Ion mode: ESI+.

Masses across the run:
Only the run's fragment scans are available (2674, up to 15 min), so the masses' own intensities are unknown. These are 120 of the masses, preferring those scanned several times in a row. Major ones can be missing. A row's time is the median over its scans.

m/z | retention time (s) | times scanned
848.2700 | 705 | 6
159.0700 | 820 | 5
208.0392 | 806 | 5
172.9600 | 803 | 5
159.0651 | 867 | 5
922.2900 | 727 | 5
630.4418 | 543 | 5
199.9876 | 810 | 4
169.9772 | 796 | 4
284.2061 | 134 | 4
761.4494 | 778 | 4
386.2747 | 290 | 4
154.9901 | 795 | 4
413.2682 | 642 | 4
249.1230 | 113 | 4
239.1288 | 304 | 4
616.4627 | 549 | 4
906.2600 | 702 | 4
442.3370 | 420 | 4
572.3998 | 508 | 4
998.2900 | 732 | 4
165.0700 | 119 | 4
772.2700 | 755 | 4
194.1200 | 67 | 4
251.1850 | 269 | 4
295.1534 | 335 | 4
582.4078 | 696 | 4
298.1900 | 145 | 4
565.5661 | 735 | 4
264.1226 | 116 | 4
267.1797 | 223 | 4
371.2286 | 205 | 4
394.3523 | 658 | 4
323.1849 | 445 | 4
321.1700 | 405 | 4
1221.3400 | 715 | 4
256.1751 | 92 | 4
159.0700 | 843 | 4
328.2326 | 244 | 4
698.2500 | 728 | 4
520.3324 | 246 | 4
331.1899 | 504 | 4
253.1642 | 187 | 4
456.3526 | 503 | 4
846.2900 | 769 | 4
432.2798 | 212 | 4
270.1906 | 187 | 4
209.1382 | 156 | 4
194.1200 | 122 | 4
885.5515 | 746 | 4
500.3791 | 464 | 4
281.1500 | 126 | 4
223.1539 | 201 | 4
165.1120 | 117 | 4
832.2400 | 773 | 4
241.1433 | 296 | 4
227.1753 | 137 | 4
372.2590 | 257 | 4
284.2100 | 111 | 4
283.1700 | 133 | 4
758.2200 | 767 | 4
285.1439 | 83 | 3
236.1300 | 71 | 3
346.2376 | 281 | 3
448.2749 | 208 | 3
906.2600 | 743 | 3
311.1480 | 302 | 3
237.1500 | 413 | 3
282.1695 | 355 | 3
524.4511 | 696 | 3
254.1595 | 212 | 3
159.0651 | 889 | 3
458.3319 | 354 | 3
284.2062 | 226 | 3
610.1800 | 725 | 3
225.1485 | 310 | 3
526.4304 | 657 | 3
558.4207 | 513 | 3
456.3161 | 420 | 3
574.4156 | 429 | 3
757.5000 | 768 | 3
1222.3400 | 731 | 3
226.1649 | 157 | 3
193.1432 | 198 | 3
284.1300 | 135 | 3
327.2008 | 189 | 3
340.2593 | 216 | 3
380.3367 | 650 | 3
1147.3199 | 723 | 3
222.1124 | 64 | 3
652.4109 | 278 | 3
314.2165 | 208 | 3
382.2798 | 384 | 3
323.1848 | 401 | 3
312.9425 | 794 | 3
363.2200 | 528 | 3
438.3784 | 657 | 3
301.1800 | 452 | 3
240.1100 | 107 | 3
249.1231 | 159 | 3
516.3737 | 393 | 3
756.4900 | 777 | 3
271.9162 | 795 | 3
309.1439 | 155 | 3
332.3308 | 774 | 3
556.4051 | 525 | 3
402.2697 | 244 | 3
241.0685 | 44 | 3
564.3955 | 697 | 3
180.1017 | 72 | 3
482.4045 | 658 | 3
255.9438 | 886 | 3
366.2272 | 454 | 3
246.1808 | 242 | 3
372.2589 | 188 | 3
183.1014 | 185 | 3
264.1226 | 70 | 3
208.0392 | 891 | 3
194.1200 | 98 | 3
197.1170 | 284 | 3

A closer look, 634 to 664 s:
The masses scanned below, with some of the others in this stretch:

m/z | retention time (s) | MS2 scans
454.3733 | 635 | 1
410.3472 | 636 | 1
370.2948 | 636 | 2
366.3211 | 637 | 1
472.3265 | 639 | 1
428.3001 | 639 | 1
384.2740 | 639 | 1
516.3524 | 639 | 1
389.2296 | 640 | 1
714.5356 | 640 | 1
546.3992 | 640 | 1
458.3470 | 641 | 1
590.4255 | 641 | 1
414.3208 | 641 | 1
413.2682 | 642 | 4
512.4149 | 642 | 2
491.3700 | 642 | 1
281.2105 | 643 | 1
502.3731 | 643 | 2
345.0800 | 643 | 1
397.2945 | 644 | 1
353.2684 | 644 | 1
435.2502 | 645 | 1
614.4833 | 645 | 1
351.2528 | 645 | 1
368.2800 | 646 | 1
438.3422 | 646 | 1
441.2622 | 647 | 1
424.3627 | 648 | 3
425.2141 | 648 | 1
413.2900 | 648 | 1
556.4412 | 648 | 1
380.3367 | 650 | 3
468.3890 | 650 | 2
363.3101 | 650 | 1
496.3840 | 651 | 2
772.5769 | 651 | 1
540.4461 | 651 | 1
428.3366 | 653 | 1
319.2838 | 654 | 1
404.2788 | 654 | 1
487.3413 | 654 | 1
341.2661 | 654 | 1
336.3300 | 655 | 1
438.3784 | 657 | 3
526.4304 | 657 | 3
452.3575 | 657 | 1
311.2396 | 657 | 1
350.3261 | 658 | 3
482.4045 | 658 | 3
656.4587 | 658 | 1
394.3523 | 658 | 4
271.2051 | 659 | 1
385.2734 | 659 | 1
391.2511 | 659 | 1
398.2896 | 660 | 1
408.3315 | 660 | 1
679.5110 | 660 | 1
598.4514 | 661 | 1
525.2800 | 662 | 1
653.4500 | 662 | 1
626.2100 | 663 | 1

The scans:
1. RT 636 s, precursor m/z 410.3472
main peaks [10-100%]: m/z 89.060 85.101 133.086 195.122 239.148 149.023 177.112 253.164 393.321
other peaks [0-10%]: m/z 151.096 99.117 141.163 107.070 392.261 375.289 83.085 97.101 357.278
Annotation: C21H48NO6+; most likely C21H44O6 as [M+NH4]+. No structure assigned. Class: Organooxygen compounds.
Peak formulas, by exact mass:
- 85.101 = C6H13+
- 99.117 = C7H15+
- 107.070 = C4H11O3+
- 141.163 = C10H21+
- 151.096 = C6H15O4+
- 195.122 = C8H19O5+
- 239.148 = C10H23O6+
- 253.164 = C11H25O6+
- 393.321 = C21H45O6+
Candidates for C21H44O6 [M+NH4]+, with the chance of each:
- 2-[2-[2-[2-(2-undecoxyethoxy)ethoxy]ethoxy]ethoxy]ethanol, CCCCCCCCCCCOCCOCCOCCOCCOCCO, p=0.11
- CCCCCCCCCCOCC(C)OCCOCCOCCOCCO (in silico), p=0.06
- CCCCCCCCCCOCCCOCCOCCOCCOCCO (in silico), p=0.05
- not listed, p=0.78

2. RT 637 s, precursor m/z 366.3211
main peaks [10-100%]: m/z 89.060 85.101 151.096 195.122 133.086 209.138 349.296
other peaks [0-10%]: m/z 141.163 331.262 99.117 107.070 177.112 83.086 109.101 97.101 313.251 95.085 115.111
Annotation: C19H44NO5+; most likely C19H40O5 as [M+NH4]+. No structure assigned.
Peak formulas, by exact mass:
- 83.086 = C6H11+
- 85.101 = C6H13+
- 97.101 = C7H13+
- 99.117 = C7H15+
- 107.070 = C4H11O3+
- 109.101 = C8H13+
- 141.163 = C10H21+
- 151.096 = C6H15O4+
- 195.122 = C8H19O5+
- 209.138 = C9H21O5+
Candidates for C19H40O5 [M+NH4]+, with the chance of each:
- 2-[2-[2-(2-undecoxyethoxy)ethoxy]ethoxy]ethanol, CCCCCCCCCCCOCCOCCOCCOCCO, p=0.49
- not listed, p=0.51

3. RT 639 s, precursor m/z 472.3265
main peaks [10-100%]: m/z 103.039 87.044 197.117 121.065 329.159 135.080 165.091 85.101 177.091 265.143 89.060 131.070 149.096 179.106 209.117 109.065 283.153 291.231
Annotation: [M+NH4]+ of C25H42O7; a weak lead is CCCCCCCCCc1ccc(OCCOCCOCCOCCOCC(=O)O)cc1 or something close to it.
Peak formulas, by exact mass:
- 85.101 = C6H13+
- 87.044 = C4H7O2+
- 103.039 = C4H7O3+
- 109.065 = C7H9O+
- 121.065 = C8H9O+
- 131.070 = C6H11O3+
- 135.080 = C9H11O+
- 149.096 = C10H13O+
- 165.091 = C10H13O2+
- 177.091 = C11H13O2+
- 179.106 = C11H15O2+
- 197.117 = C11H17O3+
- 209.117 = C12H17O3+
- 283.153 = C15H23O5+
- 291.231 = C19H31O2+
- 329.159 = C16H25O7+
Candidates for C25H42O7 [M+NH4]+, with the chance of each:
- CCCCCCCCCc1ccc(OCCOCCOCCOCCOCC(=O)O)cc1, p=0.21
- CCC(C)CCC(CC)c1ccc(OCCOCCOCCOCCOCC(=O)O)cc1, p=0.09
- CCCCCCC(C)(C)c1ccc(OCCOCCOCCOCCOCC(=O)O)cc1 (in silico), p=0.05
- not listed, p=0.65

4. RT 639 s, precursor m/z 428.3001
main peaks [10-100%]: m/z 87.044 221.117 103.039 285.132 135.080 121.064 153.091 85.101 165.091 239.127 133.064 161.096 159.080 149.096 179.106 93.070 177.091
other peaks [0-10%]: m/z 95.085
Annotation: The ion is C23H42NO6+.
Peak formulas, by exact mass:
- 85.101 = C6H13+
- 87.044 = C4H7O2+
- 93.070 = C7H9+
- 95.085 = C7H11+
- 103.039 = C4H7O3+
- 121.064 = C8H9O+
- 133.064 = C9H9O+
- 135.080 = C9H11O+
- 149.096 = C10H13O+
- 153.091 = C9H13O2+
- 159.080 = C11H11O+
- 161.096 = C11H13O+
- 165.091 = C10H13O2+
- 177.091 = C11H13O2+
- 179.106 = C11H15O2+
- 221.117 = C13H17O3+
- 239.127 = C13H19O4+
- 285.132 = C14H21O6+

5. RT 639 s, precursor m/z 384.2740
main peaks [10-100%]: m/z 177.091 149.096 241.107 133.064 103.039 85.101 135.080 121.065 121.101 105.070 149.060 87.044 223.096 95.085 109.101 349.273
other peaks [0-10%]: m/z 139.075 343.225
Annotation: C21H38NO5+; most likely C21H34O5 as [M+NH4]+. No structure assigned.
Peak formulas, by exact mass:
- 85.101 = C6H13+
- 87.044 = C4H7O2+
- 95.085 = C7H11+
- 103.039 = C4H7O3+
- 105.070 = C8H9+
- 109.101 = C8H13+
- 121.065 = C8H9O+
- 133.064 = C9H9O+
- 135.080 = C9H11O+
- 139.075 = C8H11O2+
- 149.060 = C9H9O2+
- 149.096 = C10H13O+
- 177.091 = C11H13O2+
- 241.107 = C12H17O5+

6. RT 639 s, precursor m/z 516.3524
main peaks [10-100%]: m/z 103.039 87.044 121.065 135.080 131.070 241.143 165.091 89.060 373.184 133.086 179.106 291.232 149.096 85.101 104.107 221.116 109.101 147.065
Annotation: [M+NH4]+ of C27H46O8; a weak lead is CCCCCCCCCc1ccc(OCCOCCOCCOCCOCCOCC(=O)O)cc1 or something close to it.
Peak formulas, by exact mass:
- 85.101 = C6H13+
- 87.044 = C4H7O2+
- 103.039 = C4H7O3+
- 109.101 = C8H13+
- 121.065 = C8H9O+
- 131.070 = C6H11O3+
- 135.080 = C9H11O+
- 147.065 = C6H11O4+
- 149.096 = C10H13O+
- 165.091 = C10H13O2+
- 179.106 = C11H15O2+
- 221.116 = C13H17O3+
- 241.143 = C13H21O4+
- 291.232 = C19H31O2+
- 373.184 = C18H29O8+
Candidates for C27H46O8 [M+NH4]+, with the chance of each:
- CCCCCCCCCc1ccc(OCCOCCOCCOCCOCCOCC(=O)O)cc1, p=0.42
- CCC(C)CCC(CC)c1ccc(OCCOCCOCCOCCOCCOCC(=O)O)cc1, p=0.08
- not listed, p=0.50

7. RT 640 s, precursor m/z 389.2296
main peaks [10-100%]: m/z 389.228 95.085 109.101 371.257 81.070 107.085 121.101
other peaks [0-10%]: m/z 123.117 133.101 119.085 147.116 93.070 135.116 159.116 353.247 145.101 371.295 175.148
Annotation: Comes out with scan 5, and together they fit one molecule, C21H34O5, as [M+NH4]+ there and [M+Na]+ here. The ion is then C21H34NaO5+.
Peak formulas, by exact mass:
- 81.070 = C6H9+
- 93.070 = C7H9+
- 95.085 = C7H11+
- 107.085 = C8H11+
- 109.101 = C8H13+
- 119.085 = C9H11+
- 123.117 = C9H15+
- 135.116 = C10H15+
- 147.116 = C11H15+
- 175.148 = C13H19+
- 389.228 = C21H34NaO5+ precursor

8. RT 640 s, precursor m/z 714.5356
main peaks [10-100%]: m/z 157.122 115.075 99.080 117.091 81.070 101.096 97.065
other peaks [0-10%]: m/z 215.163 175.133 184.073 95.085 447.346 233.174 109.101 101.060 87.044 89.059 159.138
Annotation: Ion formula probably C36H76NO12+.
Peak formulas, by exact mass:
- 81.070 = C6H9+
- 95.085 = C7H11+
- 97.065 = C6H9O+
- 99.080 = C6H11O+
- 101.060 = C5H9O2+
- 101.096 = C6H13O+
- 109.101 = C8H13+
- 115.075 = C6H11O2+
- 117.091 = C6H13O2+
- 157.122 = C9H17O2+
- 175.133 = C9H19O3+
- 233.174 = C12H25O4+
Candidates for C36H72O12 [M+NH4]+, with the chance of each:
- C=CCOCC(C)OCC(C)OCC(C)OCC(C)OCC(C)OCC(C)OCC(C)OCC(C)OCC(C)OCC(C)OCC(C)O (in silico), p=0.17
- not listed, p=0.83

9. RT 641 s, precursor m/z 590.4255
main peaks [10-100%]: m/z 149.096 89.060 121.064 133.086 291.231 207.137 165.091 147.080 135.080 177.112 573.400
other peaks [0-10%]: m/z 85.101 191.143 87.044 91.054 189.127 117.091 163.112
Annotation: Ion formula probably C31H60NO9+.
Peak formulas, by exact mass:
- 85.101 = C6H13+
- 87.044 = C4H7O2+
- 91.054 = C7H7+
- 117.091 = C6H13O2+
- 121.064 = C8H9O+
- 135.080 = C9H11O+
- 147.080 = C10H11O+
- 149.096 = C10H13O+
- 163.112 = C11H15O+
- 165.091 = C10H13O2+
- 189.127 = C13H17O+
- 191.143 = C13H19O+
- 207.137 = C13H19O2+
- 291.231 = C19H31O2+
- 573.400 = C31H57O9+
Candidates for C31H56O9 [M+NH4]+, with the chance of each:
- CCCCCCCCCc1ccc(OCCOCCOCCOCCOCCOCCOCCOCCO)cc1, p=0.27
- CCCCCCCCCc1ccccc1OCCOCCOCCOCCOCCOCCOCCOCCO, p=0.05
- CCCCCCC(C)(C)c1ccc(OCCOCCOCCOCCOCCOCCOCCOCCO)cc1, p=0.04
- not listed, p=0.64

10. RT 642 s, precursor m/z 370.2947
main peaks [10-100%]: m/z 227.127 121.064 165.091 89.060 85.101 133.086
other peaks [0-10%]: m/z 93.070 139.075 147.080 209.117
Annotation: C21H40NO4+; most likely C21H36O4 as [M+NH4]+. No structure assigned. Class: Phenol ethers.
Peak formulas, by exact mass:
- 85.101 = C6H13+
- 93.070 = C7H9+
- 121.064 = C8H9O+
- 139.075 = C8H11O2+
- 147.080 = C10H11O+
- 165.091 = C10H13O2+
- 227.127 = C12H19O4+
Candidates for C21H36O4 [M+NH4]+, with the chance of each:
- CCCCCCC(C)(C)c1ccc(OCCOCCOCCO)cc1, p=0.29
- not listed, p=0.71

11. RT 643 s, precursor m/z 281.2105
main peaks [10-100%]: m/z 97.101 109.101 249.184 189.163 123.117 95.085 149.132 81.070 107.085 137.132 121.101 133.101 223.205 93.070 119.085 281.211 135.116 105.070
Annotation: The ion is C17H29O3+.
Peak formulas, by exact mass:
- 81.070 = C6H9+
- 93.070 = C7H9+
- 95.085 = C7H11+
- 97.101 = C7H13+
- 105.070 = C8H9+
- 107.085 = C8H11+
- 109.101 = C8H13+
- 119.085 = C9H11+
- 123.117 = C9H15+
- 135.116 = C10H15+
- 137.132 = C10H17+
- 149.132 = C11H17+
- 189.163 = C14H21+
- 223.205 = C15H27O+
- 249.184 = C16H25O2+
- 281.211 = C17H29O3+ precursor

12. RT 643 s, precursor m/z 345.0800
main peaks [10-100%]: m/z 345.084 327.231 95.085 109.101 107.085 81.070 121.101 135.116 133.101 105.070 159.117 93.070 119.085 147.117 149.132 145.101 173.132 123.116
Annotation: Small ions: 135.116 C10H15+, 123.116 C9H15+, 119.085 C9H11+, 109.101 C8H13+, 107.085 C8H11+, 105.070 C8H9+, 95.085 C7H11+, 93.070 C7H9+, 81.070 C6H9+. Formula: undetermined. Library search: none.

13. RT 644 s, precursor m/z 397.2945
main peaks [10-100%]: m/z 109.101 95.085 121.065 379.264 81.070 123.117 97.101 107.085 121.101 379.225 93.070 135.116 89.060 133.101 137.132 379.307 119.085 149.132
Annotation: C23H41O5+; most likely C23H40O5 as [M+H]+. No structure assigned.
Peak formulas, by exact mass:
- 81.070 = C6H9+
- 93.070 = C7H9+
- 95.085 = C7H11+
- 97.101 = C7H13+
- 107.085 = C8H11+
- 109.101 = C8H13+
- 119.085 = C9H11+
- 121.065 = C8H9O+
- 123.117 = C9H15+
- 135.116 = C10H15+
- 137.132 = C10H17+
- 149.132 = C11H17+

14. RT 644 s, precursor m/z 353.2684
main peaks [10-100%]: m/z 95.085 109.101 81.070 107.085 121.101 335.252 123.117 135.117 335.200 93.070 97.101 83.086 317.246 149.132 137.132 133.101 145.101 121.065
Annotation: C21H37O4+; most likely C21H36O4 as [M+H]+. No structure assigned.
Peak formulas, by exact mass:
- 81.070 = C6H9+
- 83.086 = C6H11+
- 93.070 = C7H9+
- 95.085 = C7H11+
- 97.101 = C7H13+
- 107.085 = C8H11+
- 109.101 = C8H13+
- 121.065 = C8H9O+
- 123.117 = C9H15+
- 135.117 = C10H15+
- 137.132 = C10H17+
- 149.132 = C11H17+
- 317.246 = C21H33O2+

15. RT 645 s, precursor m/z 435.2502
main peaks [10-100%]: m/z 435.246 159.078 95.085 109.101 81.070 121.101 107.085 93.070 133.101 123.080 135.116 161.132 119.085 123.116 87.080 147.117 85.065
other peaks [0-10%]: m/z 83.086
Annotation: Comes out with scan 13, and together they fit one molecule, C23H40O5, as [M+H]+ there and [M+K]+ here. Without that clue: Small ions: 161.132 C12H17+, 147.117 C11H15+, 135.116 C10H15+, 123.116 C9H15+, 123.080 C8H11O+, 119.085 C9H11+, 109.101 C8H13+, 107.085 C8H11+, 95.085 C7H11+, 93.070 C7H9+, 87.080 C5H11O+, 85.065 C5H9O+, 83.086 C6H11+, 81.070 C6H9+. Tentative formulas, best first: C26H36NaO4+, score 0.11. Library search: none.

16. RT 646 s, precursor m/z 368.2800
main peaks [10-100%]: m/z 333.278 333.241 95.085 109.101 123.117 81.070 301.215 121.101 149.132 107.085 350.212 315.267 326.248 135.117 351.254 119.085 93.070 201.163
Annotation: Ion formula probably C21H38NO4+.
Peak formulas, by exact mass:
- 81.070 = C6H9+
- 93.070 = C7H9+
- 95.085 = C7H11+
- 107.085 = C8H11+
- 109.101 = C8H13+
- 119.085 = C9H11+
- 123.117 = C9H15+
- 135.117 = C10H15+
- 149.132 = C11H17+
- 201.163 = C15H21+
- 333.241 = C21H33O3+

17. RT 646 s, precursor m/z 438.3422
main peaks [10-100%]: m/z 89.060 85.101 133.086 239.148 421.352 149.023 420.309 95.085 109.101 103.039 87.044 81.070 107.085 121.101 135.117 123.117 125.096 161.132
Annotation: C22H48NO7+; most likely C22H44O7 as [M+NH4]+. No structure assigned. This scan alone may not settle the call.
Peak formulas, by exact mass:
- 81.070 = C6H9+
- 85.101 = C6H13+
- 87.044 = C4H7O2+
- 89.060 = C4H9O2+
- 95.085 = C7H11+
- 103.039 = C4H7O3+
- 107.085 = C8H11+
- 109.101 = C8H13+
- 123.117 = C9H15+
- 125.096 = C8H13O+
- 135.117 = C10H15+
- 161.132 = C12H17+
- 239.148 = C10H23O6+
Candidates for C22H44O7 [M+NH4]+, with the chance of each:
- 3,6,9,12,15-Pentaoxaheptacosanoicacid, CCCCCCCCCCCCOCCOCCOCCOCCOCC(=O)O, p=0.25
- not listed, p=0.75

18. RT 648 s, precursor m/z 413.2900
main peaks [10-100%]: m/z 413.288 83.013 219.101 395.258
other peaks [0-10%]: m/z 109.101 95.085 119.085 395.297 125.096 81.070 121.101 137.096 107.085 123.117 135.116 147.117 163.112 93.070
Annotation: Small ions: 147.117 C11H15+, 137.096 C9H13O+, 135.116 C10H15+, 125.096 C8H13O+, 123.117 C9H15+, 119.085 C9H11+, 109.101 C8H13+, 107.085 C8H11+, 95.085 C7H11+, 83.013 C4H3O2+, 81.070 C6H9+. Tentative formulas, best first: C23H41O6+, score 0.39. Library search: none.

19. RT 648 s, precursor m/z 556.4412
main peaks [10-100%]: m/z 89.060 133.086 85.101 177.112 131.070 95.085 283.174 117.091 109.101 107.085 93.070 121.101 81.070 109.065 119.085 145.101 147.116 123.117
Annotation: [M+NH4]+ of C28H58O9; a weak lead is Octaethylene glycol monododecyl ether, CCCCCCCCCCCCOCCOCCOCCOCCOCCOCCOCCOCCO or something close to it. Class: Organooxygen compounds.
Peak formulas, by exact mass:
- 81.070 = C6H9+
- 85.101 = C6H13+
- 89.060 = C4H9O2+
- 93.070 = C7H9+
- 95.085 = C7H11+
- 107.085 = C8H11+
- 109.065 = C7H9O+
- 109.101 = C8H13+
- 117.091 = C6H13O2+
- 119.085 = C9H11+
- 123.117 = C9H15+
- 131.070 = C6H11O3+
- 147.116 = C11H15+
- 177.112 = C8H17O4+
- 283.174 = C12H27O7+

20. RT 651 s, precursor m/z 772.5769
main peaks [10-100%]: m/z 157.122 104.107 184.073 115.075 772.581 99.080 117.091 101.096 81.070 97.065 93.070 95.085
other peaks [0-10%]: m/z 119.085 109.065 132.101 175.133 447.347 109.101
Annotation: Small ions: 157.122 C9H17O2+, 132.101 C6H14NO2+, 119.085 C9H11+, 117.091 C6H13O2+, 115.075 C6H11O2+, 109.101 C8H13+, 109.065 C7H9O+, 104.107 C5H14NO+, 101.096 C6H13O+, 99.080 C6H11O+, 97.065 C6H9O+, 95.085 C7H11+, 93.070 C7H9+, 81.070 C6H9+. Formula: undetermined. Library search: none.

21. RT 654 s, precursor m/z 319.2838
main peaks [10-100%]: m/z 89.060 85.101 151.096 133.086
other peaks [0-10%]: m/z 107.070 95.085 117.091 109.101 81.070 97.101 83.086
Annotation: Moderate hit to Triethylene Glycol Monododecyl Ether, CCCCCCCCCCCCOCCOCCOCCO; C18H38O4 as [M+H]+. The formula is firmer than the structure. The spectrum does not place double bonds or branches.
Peak formulas, by exact mass:
- 85.101 = C6H13+
- 97.101 = C7H13+
- 107.070 = C4H11O3+
- 151.096 = C6H15O4+

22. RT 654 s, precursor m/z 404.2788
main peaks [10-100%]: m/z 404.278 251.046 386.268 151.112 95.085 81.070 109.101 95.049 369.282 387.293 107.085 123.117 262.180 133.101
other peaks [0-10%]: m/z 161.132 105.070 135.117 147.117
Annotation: The ion is C24H38NO4+.
Peak formulas, by exact mass:
- 81.070 = C6H9+
- 95.049 = C6H7O+
- 95.085 = C7H11+
- 105.070 = C8H9+
- 107.085 = C8H11+
- 109.101 = C8H13+
- 123.117 = C9H15+
- 135.117 = C10H15+
- 147.117 = C11H15+
- 151.112 = C10H15O+
- 161.132 = C12H17+
- 262.180 = C16H24NO2+
- 386.268 = C24H36NO3+
- 404.278 = C24H38NO4+ precursor

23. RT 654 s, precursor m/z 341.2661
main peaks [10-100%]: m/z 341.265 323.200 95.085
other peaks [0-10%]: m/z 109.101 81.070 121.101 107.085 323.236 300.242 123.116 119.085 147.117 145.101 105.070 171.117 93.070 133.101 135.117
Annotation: Appears at about the same time as scan 21, and the two masses fit one molecule, C18H38O4, as [M+H]+ there and [M+Na]+ here. That would make the ion C18H38NaO4+.
Peak formulas, by exact mass:
- 81.070 = C6H9+
- 93.070 = C7H9+
- 95.085 = C7H11+
- 105.070 = C8H9+
- 107.085 = C8H11+
- 109.101 = C8H13+
- 119.085 = C9H11+
- 123.116 = C9H15+
- 135.117 = C10H15+
- 147.117 = C11H15+
- 341.265 = C18H38NaO4+ precursor

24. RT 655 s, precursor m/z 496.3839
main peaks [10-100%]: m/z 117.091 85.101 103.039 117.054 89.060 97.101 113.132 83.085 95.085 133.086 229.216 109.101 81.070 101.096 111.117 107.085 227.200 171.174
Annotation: C25H54NO8+; most likely C25H50O8 as [M+NH4]+. No structure assigned. This scan alone may not settle the call.
Peak formulas, by exact mass:
- 81.070 = C6H9+
- 83.085 = C6H11+
- 85.101 = C6H13+
- 89.060 = C4H9O2+
- 95.085 = C7H11+
- 97.101 = C7H13+
- 101.096 = C6H13O+
- 103.039 = C4H7O3+
- 107.085 = C8H11+
- 109.101 = C8H13+
- 111.117 = C8H15+
- 113.132 = C8H17+
- 117.054 = C5H9O3+
- 117.091 = C6H13O2+
- 171.174 = C11H23O+
- 227.200 = C14H27O2+
- 229.216 = C14H29O2+

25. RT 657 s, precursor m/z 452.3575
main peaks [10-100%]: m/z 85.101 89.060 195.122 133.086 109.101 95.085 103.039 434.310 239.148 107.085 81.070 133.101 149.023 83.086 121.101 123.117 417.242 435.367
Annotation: Ion formula probably C23H50NO7+. Class: Carboxylic acids and derivatives. This scan alone may not settle the call.
Peak formulas, by exact mass:
- 81.070 = C6H9+
- 83.086 = C6H11+
- 85.101 = C6H13+
- 89.060 = C4H9O2+
- 95.085 = C7H11+
- 103.039 = C4H7O3+
- 107.085 = C8H11+
- 109.101 = C8H13+
- 123.117 = C9H15+
- 195.122 = C8H19O5+
- 239.148 = C10H23O6+

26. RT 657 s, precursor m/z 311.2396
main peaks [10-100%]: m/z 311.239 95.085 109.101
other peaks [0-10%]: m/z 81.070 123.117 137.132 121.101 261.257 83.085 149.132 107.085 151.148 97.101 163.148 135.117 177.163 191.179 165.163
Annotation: Small ions: 165.163 C12H21+, 163.148 C12H19+, 151.148 C11H19+, 149.132 C11H17+, 137.132 C10H17+, 135.117 C10H15+, 123.117 C9H15+, 109.101 C8H13+, 107.085 C8H11+, 97.101 C7H13+, 95.085 C7H11+, 83.085 C6H11+, 81.070 C6H9+. Tentative formulas, best first: C19H35OS+, score 0.18. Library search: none.

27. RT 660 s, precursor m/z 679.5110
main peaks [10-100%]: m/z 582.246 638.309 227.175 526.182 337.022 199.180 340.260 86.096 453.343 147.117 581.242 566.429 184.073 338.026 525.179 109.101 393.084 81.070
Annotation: The ion is C36H67N6O6+. This scan alone may not settle the call.

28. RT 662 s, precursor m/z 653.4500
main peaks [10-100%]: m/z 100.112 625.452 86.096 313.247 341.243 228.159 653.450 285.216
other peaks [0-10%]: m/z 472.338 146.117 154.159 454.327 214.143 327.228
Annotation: [M+H]+ of C34H60N4O8; a weak lead is Sporidesmolide II, CCC(C)C1N=C(O)C(C(C)C)OC(=O)C(CC(C)C)N(C)C(=O)C(C(C)C)N=C(O)C(C(C)C)OC(=O)C(CC(C)C)N=C1O or something close to it. Class: Peptidomimetics.
Peak formulas, by exact mass:
- 86.096 = C5H12N+
- 100.112 = C6H14N+
- 146.117 = C7H16NO2+
- 228.159 = C12H22NO3+
- 285.216 = C15H29N2O3+
- 313.247 = C17H33N2O3+
- 341.243 = C18H33N2O4+
- 472.338 = C24H46N3O6+
- 625.452 = C33H61N4O7+
- 653.450 = C34H61N4O8+ precursor

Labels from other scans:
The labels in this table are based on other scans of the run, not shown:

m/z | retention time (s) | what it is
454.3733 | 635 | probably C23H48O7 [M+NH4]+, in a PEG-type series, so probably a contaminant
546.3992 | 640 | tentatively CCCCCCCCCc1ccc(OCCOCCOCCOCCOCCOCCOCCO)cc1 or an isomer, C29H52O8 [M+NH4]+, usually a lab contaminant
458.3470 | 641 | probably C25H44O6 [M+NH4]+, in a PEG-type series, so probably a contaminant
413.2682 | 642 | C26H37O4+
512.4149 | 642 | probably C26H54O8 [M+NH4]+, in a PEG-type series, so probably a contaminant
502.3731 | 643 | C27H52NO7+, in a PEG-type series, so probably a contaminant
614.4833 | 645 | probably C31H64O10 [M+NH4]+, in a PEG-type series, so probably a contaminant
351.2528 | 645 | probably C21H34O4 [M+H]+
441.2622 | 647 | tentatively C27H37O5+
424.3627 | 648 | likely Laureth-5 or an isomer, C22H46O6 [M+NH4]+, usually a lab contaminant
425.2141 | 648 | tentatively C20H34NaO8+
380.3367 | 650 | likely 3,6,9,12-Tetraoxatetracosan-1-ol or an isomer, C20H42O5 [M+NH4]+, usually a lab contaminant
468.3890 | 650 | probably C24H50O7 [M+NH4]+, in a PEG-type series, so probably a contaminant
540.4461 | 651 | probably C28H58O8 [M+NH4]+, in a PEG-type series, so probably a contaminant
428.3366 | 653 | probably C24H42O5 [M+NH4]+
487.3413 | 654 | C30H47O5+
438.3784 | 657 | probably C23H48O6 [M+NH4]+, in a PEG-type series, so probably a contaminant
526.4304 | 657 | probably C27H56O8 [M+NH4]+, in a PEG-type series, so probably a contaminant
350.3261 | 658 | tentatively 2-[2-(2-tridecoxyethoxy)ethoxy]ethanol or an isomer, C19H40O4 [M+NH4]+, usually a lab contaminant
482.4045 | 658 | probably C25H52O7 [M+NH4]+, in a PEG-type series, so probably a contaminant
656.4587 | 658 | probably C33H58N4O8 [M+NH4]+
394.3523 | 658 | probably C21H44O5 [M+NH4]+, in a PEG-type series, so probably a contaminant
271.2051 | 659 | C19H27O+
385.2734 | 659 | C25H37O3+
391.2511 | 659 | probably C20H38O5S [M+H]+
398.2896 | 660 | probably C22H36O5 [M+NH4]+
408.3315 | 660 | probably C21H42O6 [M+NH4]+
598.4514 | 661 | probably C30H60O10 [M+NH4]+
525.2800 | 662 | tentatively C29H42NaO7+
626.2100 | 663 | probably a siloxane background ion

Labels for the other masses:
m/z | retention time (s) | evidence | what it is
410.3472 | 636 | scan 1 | probably C21H44O6 [M+NH4]+, in a PEG-type series, so probably a contaminant
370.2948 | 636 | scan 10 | probably C21H36O4 [M+NH4]+, in a PEG-type series, so probably a contaminant
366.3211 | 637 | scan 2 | probably C19H40O5 [M+NH4]+, in a PEG-type series, so probably a contaminant
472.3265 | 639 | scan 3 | tentatively CCCCCCCCCc1ccc(OCCOCCOCCOCCOCC(=O)O)cc1 or an isomer, C25H42O7 [M+NH4]+, usually a lab contaminant
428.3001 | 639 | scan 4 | C23H42NO6+
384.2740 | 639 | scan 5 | probably C21H34O5 [M+NH4]+
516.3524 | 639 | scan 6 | tentatively CCCCCCCCCc1ccc(OCCOCCOCCOCCOCCOCC(=O)O)cc1 or an isomer, C27H46O8 [M+NH4]+, usually a lab contaminant
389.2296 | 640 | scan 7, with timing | probably [M+Na]+ of the molecule that gives 384.2740 (C21H34O5)
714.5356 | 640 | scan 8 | tentatively C36H76NO12+
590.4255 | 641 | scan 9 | tentatively C31H60NO9+, in a PEG-type series, so probably a contaminant
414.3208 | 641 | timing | probably [M+NH4]+ of the molecule that gives 397.2945 (C23H40O5)
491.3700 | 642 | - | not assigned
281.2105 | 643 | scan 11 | C17H29O3+
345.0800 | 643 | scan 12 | not assigned
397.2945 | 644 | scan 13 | probably C23H40O5 [M+H]+
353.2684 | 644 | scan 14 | probably C21H36O4 [M+H]+
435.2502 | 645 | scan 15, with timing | probably [M+K]+ of the molecule that gives 397.2945 (C23H40O5)
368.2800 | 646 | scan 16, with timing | probably [M+NH4]+ of the molecule that gives 351.2528 (C21H34O4)
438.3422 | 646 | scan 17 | probably C22H44O7 [M+NH4]+
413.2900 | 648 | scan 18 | not assigned
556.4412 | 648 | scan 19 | tentatively Octaethylene glycol monododecyl ether or an isomer, C28H58O9 [M+NH4]+, usually a lab contaminant
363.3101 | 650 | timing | probably [M+H]+ of the molecule that gives 380.3367 (likely 3,6,9,12-Tetraoxatetracosan-1-ol or an isomer), usually a lab contaminant
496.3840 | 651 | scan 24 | probably C25H50O8 [M+NH4]+
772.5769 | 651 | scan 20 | not assigned
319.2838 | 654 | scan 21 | tentatively Triethylene Glycol Monododecyl Ether or an isomer, C18H38O4 [M+H]+, usually a lab contaminant
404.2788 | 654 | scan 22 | C24H38NO4+
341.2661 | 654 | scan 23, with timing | probably [M+Na]+ of the molecule that gives 319.2838 (tentatively Triethylene Glycol Monododecyl Ether or an isomer), usually a lab contaminant
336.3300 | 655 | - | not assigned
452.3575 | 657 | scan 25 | tentatively C23H50NO7+
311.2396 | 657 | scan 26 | not assigned
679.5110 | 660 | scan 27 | probably C36H67N6O6+
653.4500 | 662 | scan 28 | tentatively Sporidesmolide II or an isomer, C34H60N4O8 [M+H]+

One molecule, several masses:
- At 639 s, 2 masses probably come from one molecule, C21H34O5: 384.2740 [M+NH4]+ and 389.2296 [M+Na]+.
- At 644 s, 3 masses probably come from one molecule, C23H40O5: 397.2945 [M+H]+, 414.3208 [M+NH4]+ and 435.2502 [M+K]+.
- At 645 s, 2 masses probably come from one molecule, C21H34O4: 351.2528 [M+H]+ and 368.2800 [M+NH4]+.
- At 650 s, 2 masses probably come from one molecule, likely 3,6,9,12-Tetraoxatetracosan-1-ol or an isomer (C20H42O5), usually a lab contaminant: 380.3367 [M+NH4]+ and 363.3101 [M+H]+.
- At 654 s, 2 masses probably come from one molecule, tentatively Triethylene Glycol Monododecyl Ether or an isomer (C18H38O4), usually a lab contaminant: 319.2838 [M+H]+ and 341.2661 [M+Na]+.